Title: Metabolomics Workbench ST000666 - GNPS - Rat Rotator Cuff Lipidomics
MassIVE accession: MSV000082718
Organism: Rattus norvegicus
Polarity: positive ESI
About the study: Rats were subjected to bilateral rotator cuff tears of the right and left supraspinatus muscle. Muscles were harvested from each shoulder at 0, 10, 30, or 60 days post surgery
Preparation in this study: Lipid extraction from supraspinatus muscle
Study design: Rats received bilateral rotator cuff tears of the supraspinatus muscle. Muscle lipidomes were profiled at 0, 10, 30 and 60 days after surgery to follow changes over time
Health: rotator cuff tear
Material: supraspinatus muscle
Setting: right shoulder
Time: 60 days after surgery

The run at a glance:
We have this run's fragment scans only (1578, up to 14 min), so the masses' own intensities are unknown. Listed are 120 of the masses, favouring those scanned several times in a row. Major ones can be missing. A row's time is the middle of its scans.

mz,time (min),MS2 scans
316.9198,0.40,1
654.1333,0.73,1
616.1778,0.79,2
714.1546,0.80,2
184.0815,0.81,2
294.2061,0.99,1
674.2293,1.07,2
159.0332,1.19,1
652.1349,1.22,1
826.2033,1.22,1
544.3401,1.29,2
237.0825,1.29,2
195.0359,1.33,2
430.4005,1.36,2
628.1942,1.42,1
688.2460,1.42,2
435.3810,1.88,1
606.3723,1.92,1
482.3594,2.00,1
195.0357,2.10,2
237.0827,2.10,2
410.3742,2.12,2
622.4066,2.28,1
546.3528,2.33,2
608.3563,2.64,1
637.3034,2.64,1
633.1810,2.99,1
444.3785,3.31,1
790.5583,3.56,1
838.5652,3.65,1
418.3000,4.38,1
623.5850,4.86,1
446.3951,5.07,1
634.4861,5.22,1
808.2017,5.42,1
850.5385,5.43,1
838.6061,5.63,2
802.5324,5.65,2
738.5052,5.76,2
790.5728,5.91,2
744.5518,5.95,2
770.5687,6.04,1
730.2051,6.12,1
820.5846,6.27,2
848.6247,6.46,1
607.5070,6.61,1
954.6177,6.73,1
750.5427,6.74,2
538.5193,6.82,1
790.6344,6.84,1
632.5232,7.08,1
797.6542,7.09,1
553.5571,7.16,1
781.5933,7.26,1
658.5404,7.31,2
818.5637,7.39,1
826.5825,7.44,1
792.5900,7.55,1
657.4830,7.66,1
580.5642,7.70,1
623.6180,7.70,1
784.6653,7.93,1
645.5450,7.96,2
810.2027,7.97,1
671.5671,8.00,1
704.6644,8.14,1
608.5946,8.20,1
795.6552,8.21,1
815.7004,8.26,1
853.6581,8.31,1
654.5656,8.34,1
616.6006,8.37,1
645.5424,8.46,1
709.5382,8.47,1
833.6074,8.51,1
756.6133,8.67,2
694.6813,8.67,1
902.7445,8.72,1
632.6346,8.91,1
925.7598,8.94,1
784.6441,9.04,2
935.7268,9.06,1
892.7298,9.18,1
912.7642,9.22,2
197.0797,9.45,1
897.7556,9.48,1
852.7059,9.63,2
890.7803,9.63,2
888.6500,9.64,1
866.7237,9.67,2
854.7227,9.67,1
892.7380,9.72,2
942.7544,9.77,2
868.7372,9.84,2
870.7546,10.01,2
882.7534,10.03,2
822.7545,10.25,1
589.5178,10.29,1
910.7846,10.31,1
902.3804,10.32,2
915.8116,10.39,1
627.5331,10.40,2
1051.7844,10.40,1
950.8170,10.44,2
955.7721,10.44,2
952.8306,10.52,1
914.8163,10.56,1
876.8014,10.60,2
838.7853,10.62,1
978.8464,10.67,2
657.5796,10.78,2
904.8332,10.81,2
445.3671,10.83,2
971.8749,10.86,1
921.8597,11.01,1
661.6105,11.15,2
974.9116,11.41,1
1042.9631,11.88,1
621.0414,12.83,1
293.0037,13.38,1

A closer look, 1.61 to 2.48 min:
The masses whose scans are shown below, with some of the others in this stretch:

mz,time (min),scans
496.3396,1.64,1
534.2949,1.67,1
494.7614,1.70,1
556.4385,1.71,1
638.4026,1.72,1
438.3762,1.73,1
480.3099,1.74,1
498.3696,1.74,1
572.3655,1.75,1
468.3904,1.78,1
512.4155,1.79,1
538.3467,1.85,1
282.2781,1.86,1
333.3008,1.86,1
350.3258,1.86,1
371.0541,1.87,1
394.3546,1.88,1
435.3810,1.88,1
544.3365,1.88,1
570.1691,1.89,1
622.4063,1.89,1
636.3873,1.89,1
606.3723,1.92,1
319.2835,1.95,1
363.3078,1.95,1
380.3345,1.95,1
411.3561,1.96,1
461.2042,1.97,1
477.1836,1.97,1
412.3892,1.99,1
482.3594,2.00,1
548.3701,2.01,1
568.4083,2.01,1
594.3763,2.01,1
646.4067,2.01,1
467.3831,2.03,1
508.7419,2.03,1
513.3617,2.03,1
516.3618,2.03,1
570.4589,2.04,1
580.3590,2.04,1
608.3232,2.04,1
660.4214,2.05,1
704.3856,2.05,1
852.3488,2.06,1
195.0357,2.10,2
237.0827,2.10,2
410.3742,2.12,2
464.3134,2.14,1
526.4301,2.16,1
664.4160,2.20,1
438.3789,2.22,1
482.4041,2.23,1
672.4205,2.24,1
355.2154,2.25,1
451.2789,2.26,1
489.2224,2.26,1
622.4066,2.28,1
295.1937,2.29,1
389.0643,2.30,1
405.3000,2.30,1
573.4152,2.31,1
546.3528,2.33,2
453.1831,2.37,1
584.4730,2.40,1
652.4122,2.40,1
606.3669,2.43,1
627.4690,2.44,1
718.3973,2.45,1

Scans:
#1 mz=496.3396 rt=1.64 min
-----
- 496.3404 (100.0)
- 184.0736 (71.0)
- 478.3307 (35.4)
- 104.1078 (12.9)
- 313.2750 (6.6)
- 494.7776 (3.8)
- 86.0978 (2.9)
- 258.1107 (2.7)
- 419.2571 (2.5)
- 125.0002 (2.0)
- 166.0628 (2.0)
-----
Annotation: Fragment formulas: 478.3307 C24H49NO6P+, 313.2750 C19H37O3+, 184.0736 C5H15NO4P+, 104.1078 C5H14NO+. LPC 16:0, C24H50NO7P, [M+H]+; lysophosphatidylcholine by its class-specific fragments. The spectrum gives chain length, not branching or attachment site.

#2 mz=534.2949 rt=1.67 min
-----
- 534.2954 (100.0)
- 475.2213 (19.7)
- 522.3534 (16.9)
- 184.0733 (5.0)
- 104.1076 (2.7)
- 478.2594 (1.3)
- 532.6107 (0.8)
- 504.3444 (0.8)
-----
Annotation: Appears at about the same time as scan 1, and together they fit one molecule, C24H50NO7P, as [M+H]+ there and [M+K]+ here. Losses from the precursor: C3H9N to 475.2213. A weak lead: LPC 16:0, C24H50NO7P, [M+K]+. This ion alone may not settle the call. (p = 0.70)

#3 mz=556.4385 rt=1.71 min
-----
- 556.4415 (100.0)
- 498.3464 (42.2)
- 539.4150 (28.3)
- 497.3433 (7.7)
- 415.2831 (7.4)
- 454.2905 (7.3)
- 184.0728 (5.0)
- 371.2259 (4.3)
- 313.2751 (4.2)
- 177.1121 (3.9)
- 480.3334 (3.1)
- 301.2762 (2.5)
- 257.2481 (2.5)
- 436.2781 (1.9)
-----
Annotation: Fragment formulas: 539.4150 C28H59O9+, 371.2259 C16H35O9+, 257.2481 C16H33O2+, 177.1121 C8H17O4+. Ion formula C28H62NO9+; adduct and structure open.

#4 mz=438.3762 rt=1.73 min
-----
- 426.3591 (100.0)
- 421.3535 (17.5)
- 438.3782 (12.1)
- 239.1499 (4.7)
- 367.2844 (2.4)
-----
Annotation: Best ion formula, uncertain: C23H52NO6+. A better scan would help confirm this. Much of the strong signal is not assigned to this ion.

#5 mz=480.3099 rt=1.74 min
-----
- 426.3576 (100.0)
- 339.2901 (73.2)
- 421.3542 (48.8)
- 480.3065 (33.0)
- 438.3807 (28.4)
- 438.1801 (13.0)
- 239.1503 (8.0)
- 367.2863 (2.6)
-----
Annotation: lysophosphatidylethanolamine; LPE 18:1; C23H46NO7P; [M+H]+.

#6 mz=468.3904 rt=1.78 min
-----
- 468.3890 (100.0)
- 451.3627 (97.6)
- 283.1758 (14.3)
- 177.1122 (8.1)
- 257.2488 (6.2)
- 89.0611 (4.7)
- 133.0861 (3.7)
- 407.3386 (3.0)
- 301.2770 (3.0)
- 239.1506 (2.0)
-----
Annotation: Assigned ions: 451.3627 C24H51O7+, 283.1758 C12H27O7+, 257.2488 C16H33O2+. [M+NH4]+ of C24H50O7; a weak lead is Hexaethylene glycol monododecyl ether, CCCCCCCCCCCCOCCOCCOCCOCCOCCOCCO or something close to it. (p = 0.53) Likely class: Organooxygen compounds.

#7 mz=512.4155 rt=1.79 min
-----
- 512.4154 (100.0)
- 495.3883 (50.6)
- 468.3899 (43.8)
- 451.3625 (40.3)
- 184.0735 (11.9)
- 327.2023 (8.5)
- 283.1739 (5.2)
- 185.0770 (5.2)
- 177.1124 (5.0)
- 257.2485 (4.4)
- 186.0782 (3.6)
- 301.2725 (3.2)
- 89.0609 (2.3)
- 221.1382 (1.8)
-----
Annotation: Losses from the precursor: NH3 to 495.3883. Likely formula C26H54O8 ([M+NH4]+, ion C26H58NO8+). (p = 0.88). Likely class: Organooxygen compounds. A better scan would help confirm this.
Structure candidates for C26H54O8 [M+NH4]+, most likely first:
0.41 Dodecylheptaglycol, CCCCCCCCCCCCOCCOCCOCCOCCOCCOCCOCCO
0.59 not listed

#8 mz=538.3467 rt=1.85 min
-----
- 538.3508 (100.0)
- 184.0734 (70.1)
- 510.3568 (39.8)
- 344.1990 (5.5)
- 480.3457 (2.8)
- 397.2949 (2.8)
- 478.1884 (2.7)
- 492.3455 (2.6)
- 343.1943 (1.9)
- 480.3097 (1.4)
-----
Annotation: Best ion formula, uncertain: C26H53NO8P+. A better scan would help confirm this. (p = 0.79)

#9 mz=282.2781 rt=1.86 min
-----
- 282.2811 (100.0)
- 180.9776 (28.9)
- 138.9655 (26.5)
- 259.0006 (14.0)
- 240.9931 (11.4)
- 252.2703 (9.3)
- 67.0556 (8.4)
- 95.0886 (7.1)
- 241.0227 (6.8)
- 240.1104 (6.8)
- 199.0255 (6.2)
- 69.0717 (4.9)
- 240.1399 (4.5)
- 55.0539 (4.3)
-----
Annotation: Best ion formula, uncertain: C18H36NO+. A better scan would help confirm this.

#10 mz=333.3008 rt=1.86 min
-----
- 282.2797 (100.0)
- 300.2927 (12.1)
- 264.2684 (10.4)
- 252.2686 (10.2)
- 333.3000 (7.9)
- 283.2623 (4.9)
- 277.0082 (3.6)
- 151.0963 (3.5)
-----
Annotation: Best ion formula, uncertain: C19H41O4+. A better scan would help confirm this. Much of the strong signal is not assigned to this ion.

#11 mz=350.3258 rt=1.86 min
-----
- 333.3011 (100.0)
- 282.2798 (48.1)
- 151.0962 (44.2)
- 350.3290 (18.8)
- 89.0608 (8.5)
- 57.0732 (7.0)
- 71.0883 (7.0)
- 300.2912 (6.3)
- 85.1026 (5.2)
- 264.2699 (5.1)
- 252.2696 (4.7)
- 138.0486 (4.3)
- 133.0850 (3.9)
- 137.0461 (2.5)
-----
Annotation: Assigned product ions: 333.3011 C19H41O4+, 300.2912 C18H38NO2+, 282.2798 C18H36NO+, 151.0962 C6H15O4+. Best ion formula, uncertain: C19H44NO4+. (p = 0.77)

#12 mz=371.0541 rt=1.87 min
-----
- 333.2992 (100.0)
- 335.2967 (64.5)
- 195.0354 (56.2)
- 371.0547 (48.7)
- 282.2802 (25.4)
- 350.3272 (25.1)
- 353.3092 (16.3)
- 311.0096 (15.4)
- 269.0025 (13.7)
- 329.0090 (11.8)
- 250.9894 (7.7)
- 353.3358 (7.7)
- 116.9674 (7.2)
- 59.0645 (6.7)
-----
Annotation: Likely metal adduct ion. A better scan would help confirm this. (p = 0.76)

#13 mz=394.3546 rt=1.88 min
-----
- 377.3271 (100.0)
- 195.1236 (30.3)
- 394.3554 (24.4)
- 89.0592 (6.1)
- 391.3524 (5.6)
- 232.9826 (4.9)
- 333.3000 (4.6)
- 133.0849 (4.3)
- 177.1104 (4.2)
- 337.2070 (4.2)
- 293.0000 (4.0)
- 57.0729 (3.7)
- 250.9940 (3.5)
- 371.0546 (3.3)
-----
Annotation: Likely formula C21H44O5 ([M+NH4]+, ion C21H48NO5+). A better scan would help confirm this. (p = 0.71).
Structure candidates for C21H44O5 [M+NH4]+, most likely first:
0.25 2-[2-[2-(2-tridecoxyethoxy)ethoxy]ethoxy]ethanol, CCCCCCCCCCCCCOCCOCCOCCOCCO
0.06 2-[2-[2-[2-(11-methyldodecoxy)ethoxy]ethoxy]ethoxy]ethanol, CC(C)CCCCCCCCCCOCCOCCOCCOCCO
0.69 not listed

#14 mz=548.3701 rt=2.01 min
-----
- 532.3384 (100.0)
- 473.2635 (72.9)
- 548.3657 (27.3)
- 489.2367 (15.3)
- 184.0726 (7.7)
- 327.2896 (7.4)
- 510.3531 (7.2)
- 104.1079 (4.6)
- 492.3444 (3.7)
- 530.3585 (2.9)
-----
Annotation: Assigned ions: 532.3384 C27H51NO7P+, 510.3531 C25H53NO7P+, 327.2896 C20H39O3+, 184.0726 C5H15NO4P+, 104.1079 C5H14NO+. Likely formula C28H54NO7P ([M+H]+, ion C28H55NO7P+). (p = 0.70) Likely class: Glycerophospholipids.

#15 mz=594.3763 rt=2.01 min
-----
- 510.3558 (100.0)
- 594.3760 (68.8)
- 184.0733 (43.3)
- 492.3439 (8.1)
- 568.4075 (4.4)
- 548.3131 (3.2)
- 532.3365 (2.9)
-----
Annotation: Fragments: 510.3558 C25H53NO7P+, 184.0733 C5H15NO4P+. A weak lead: PC 21:1;O, C29H56NO9P, [M+H]+. (p = 0.55)

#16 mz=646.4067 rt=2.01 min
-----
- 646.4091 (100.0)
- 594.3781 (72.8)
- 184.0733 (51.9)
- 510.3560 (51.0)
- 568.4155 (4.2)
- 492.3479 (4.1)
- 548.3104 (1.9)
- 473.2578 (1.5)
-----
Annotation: A weak lead: PS O-27:3, C33H60NO9P, [M+H]+. A better scan would help confirm this. (p = 0.66)

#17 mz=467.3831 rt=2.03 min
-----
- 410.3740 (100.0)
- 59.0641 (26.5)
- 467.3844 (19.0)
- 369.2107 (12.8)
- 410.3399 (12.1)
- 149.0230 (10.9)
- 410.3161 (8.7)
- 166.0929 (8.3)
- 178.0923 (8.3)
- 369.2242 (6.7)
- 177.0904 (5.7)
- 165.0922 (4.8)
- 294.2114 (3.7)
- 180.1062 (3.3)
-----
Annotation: Candidate ion formulas, none certain: C27H51N2O4+ 0.17.

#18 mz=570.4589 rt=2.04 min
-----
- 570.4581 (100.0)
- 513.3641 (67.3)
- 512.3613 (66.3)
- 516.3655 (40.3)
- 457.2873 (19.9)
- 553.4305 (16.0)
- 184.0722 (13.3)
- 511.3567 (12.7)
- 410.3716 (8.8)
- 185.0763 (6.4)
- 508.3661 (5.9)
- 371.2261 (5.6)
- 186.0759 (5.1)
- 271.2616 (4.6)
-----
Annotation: Best ion formula, uncertain: C29H64NO9+. A better scan would help confirm this. Much of the strong signal is not assigned to this ion.

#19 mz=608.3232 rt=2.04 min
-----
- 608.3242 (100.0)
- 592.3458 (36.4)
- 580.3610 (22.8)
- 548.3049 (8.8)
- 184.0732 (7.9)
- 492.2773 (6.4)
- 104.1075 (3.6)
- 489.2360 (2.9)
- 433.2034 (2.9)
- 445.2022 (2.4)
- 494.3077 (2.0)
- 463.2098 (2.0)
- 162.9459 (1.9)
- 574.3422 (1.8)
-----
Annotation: Losses from the precursor: C2H4O2 to 548.3049. Small ions: 104.1075 C5H14NO+.

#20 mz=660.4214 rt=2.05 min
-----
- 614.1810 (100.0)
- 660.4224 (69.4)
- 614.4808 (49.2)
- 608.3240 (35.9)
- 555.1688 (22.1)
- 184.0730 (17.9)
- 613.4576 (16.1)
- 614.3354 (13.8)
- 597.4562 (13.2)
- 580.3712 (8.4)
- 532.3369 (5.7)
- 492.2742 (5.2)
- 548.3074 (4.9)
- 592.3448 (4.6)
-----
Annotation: Best ion formula, uncertain: C34H63NO9P+. A better scan would help confirm this. Much of the strong signal is not assigned to this ion.

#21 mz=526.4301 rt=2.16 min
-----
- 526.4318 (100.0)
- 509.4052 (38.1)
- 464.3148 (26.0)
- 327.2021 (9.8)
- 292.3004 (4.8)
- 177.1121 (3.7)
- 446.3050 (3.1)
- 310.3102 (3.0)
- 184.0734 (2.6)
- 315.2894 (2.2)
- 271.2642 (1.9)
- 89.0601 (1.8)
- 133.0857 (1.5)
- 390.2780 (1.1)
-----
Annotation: Losses from the precursor: NH3 to 509.4052. Likely formula C27H56O8 ([M+NH4]+, ion C27H60NO8+). A better scan would help confirm this. (p = 0.82).
Structure candidates for C27H56O8 [M+NH4]+, most likely first:
0.18 CCCCCCCCCCCCCOCCOCCOCCOCCOCCOCCOCCO
0.13 CC(C)CCCCCCCCCCOCCOCCOCCOCCOCCOCCOCCO
0.69 not listed

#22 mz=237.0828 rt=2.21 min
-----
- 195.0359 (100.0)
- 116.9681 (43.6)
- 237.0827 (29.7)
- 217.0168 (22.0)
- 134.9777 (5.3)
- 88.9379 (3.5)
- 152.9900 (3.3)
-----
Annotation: Likely inorganic or metal-containing ion. (p = 0.93)

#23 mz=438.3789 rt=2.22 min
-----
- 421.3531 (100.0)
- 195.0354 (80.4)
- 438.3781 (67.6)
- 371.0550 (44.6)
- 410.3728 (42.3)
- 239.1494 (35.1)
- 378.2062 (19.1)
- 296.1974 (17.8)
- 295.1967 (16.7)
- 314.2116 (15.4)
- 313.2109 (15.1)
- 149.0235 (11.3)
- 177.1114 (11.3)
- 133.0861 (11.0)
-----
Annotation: Losses from the precursor: NH3 to 421.3531. Ion formula C23H52NO6+; adduct and structure open. A better scan would help confirm this.

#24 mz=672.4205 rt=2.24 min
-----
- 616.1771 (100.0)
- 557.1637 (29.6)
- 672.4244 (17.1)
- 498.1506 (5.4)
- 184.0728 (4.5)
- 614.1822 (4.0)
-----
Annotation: Best ion formula, uncertain: C33H64NNaO9P+. This ion alone may not settle the call. Much of the strong signal is not assigned to this ion.

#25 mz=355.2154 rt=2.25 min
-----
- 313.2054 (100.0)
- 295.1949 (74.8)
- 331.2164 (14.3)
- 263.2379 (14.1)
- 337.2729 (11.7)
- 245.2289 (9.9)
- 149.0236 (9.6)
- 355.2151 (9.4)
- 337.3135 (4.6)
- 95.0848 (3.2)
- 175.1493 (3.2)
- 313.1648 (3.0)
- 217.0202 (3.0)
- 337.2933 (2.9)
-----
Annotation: Losses from the precursor: C2H2O to 313.2054, C2H4O2 to 295.1949.

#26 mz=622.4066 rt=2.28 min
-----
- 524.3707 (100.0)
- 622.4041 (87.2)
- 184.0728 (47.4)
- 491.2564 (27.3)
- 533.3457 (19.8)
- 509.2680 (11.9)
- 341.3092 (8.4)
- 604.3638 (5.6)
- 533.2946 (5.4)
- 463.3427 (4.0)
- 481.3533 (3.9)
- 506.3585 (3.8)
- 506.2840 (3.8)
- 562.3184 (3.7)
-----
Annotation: Candidate ion formulas, none certain: C33H56N3O8+ 0.09.

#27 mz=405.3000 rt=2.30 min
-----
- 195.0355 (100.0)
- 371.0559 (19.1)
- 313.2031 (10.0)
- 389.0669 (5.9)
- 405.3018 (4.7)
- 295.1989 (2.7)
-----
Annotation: Best ion formula, uncertain: C25H41O4+. A better scan would help confirm this. Much of the strong signal is not assigned to this ion.

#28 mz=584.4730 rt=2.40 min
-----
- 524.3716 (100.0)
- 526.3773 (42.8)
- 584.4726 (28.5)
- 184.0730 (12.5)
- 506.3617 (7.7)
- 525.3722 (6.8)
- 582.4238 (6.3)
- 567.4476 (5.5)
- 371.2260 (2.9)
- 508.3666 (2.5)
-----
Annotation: Likely formula C30H62O9 ([M+NH4]+, ion C30H66NO9+). Much of the strong signal is not assigned to this ion.

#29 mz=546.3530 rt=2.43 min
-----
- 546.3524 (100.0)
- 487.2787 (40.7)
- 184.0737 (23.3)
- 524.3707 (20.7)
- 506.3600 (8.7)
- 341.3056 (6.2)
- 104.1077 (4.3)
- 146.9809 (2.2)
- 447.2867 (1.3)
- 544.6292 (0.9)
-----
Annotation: Fragment formulas: 487.2787 C23H45NaO7P+, 341.3056 C21H41O3+, 104.1077 C5H14NO+. Ion formula C26H54NNaO7P+; adduct and structure open. (p = 1.00) Likely class: Glycerophospholipids.

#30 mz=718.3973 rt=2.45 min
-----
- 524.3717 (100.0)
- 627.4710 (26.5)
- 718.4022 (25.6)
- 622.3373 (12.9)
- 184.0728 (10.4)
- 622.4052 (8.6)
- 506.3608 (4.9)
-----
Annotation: Candidate ion formulas, none certain: C39H60NO9S+ 0.22.

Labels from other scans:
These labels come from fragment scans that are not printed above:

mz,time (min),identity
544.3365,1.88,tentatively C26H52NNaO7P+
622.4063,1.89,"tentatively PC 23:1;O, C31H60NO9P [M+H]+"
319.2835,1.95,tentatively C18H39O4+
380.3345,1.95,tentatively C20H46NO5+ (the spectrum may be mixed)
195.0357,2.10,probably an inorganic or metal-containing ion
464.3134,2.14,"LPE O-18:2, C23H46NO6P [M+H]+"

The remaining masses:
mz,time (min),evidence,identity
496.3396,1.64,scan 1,"LPC 16:0, C24H50NO7P [M+H]+"
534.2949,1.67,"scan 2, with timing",probably [M+K]+ of the molecule that gives 496.3396 (LPC 16:0)
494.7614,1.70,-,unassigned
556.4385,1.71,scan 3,probably C28H62NO9+
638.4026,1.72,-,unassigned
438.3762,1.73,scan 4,tentatively C23H52NO6+ (the spectrum may be mixed)
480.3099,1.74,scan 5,"LPE 18:1, C23H46NO7P [M+H]+"
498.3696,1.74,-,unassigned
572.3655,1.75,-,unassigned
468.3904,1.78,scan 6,"tentatively Hexaethylene glycol monododecyl ether or an isomer, C24H50O7 [M+NH4]+, usually a lab contaminant"
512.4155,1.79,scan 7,probably C26H54O8 [M+NH4]+
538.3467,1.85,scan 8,tentatively C26H53NO8P+
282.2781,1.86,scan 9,tentatively C18H36NO+
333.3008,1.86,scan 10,tentatively C19H41O4+ (the spectrum may be mixed)
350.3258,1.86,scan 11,tentatively C19H44NO4+
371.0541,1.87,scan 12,probably a metal adduct ion
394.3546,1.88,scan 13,probably C21H44O5 [M+NH4]+
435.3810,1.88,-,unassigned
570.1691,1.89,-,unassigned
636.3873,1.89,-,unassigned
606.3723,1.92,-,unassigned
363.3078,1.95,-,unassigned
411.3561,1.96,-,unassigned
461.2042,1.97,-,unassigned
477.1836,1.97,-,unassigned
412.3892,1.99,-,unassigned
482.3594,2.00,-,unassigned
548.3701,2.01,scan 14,probably C28H54NO7P [M+H]+
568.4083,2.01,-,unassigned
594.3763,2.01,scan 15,"tentatively PC 21:1;O, C29H56NO9P [M+H]+"
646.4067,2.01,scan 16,"tentatively PS O-27:3, C33H60NO9P [M+H]+"
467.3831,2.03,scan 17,unassigned
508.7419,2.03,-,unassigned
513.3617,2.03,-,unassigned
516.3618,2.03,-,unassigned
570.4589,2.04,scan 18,tentatively C29H64NO9+ (the spectrum may be mixed)
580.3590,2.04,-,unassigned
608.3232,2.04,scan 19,unassigned
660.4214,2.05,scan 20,tentatively C34H63NO9P+ (the spectrum may be mixed)
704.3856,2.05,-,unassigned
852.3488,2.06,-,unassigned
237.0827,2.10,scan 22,probably an inorganic or metal-containing ion
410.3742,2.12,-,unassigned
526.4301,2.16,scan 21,probably C27H56O8 [M+NH4]+
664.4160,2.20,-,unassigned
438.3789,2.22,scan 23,probably C23H52NO6+
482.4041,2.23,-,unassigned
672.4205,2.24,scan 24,tentatively C33H64NNaO9P+ (the spectrum may be mixed)
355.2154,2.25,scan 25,unassigned
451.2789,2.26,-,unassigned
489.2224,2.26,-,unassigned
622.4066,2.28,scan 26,unassigned
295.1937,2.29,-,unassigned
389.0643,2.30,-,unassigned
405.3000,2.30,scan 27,tentatively C25H41O4+ (the spectrum may be mixed)
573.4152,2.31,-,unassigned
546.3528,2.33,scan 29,C26H54NNaO7P+
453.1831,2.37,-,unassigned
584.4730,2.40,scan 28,probably C30H62O9 [M+NH4]+ (the spectrum may be mixed)
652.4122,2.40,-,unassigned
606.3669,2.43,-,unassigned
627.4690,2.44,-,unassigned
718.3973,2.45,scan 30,unassigned

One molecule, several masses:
- At 1.64 min, 2 masses probably come from one molecule, LPC 16:0 (C24H50NO7P): 496.3396 [M+H]+ and 534.2949 [M+K]+.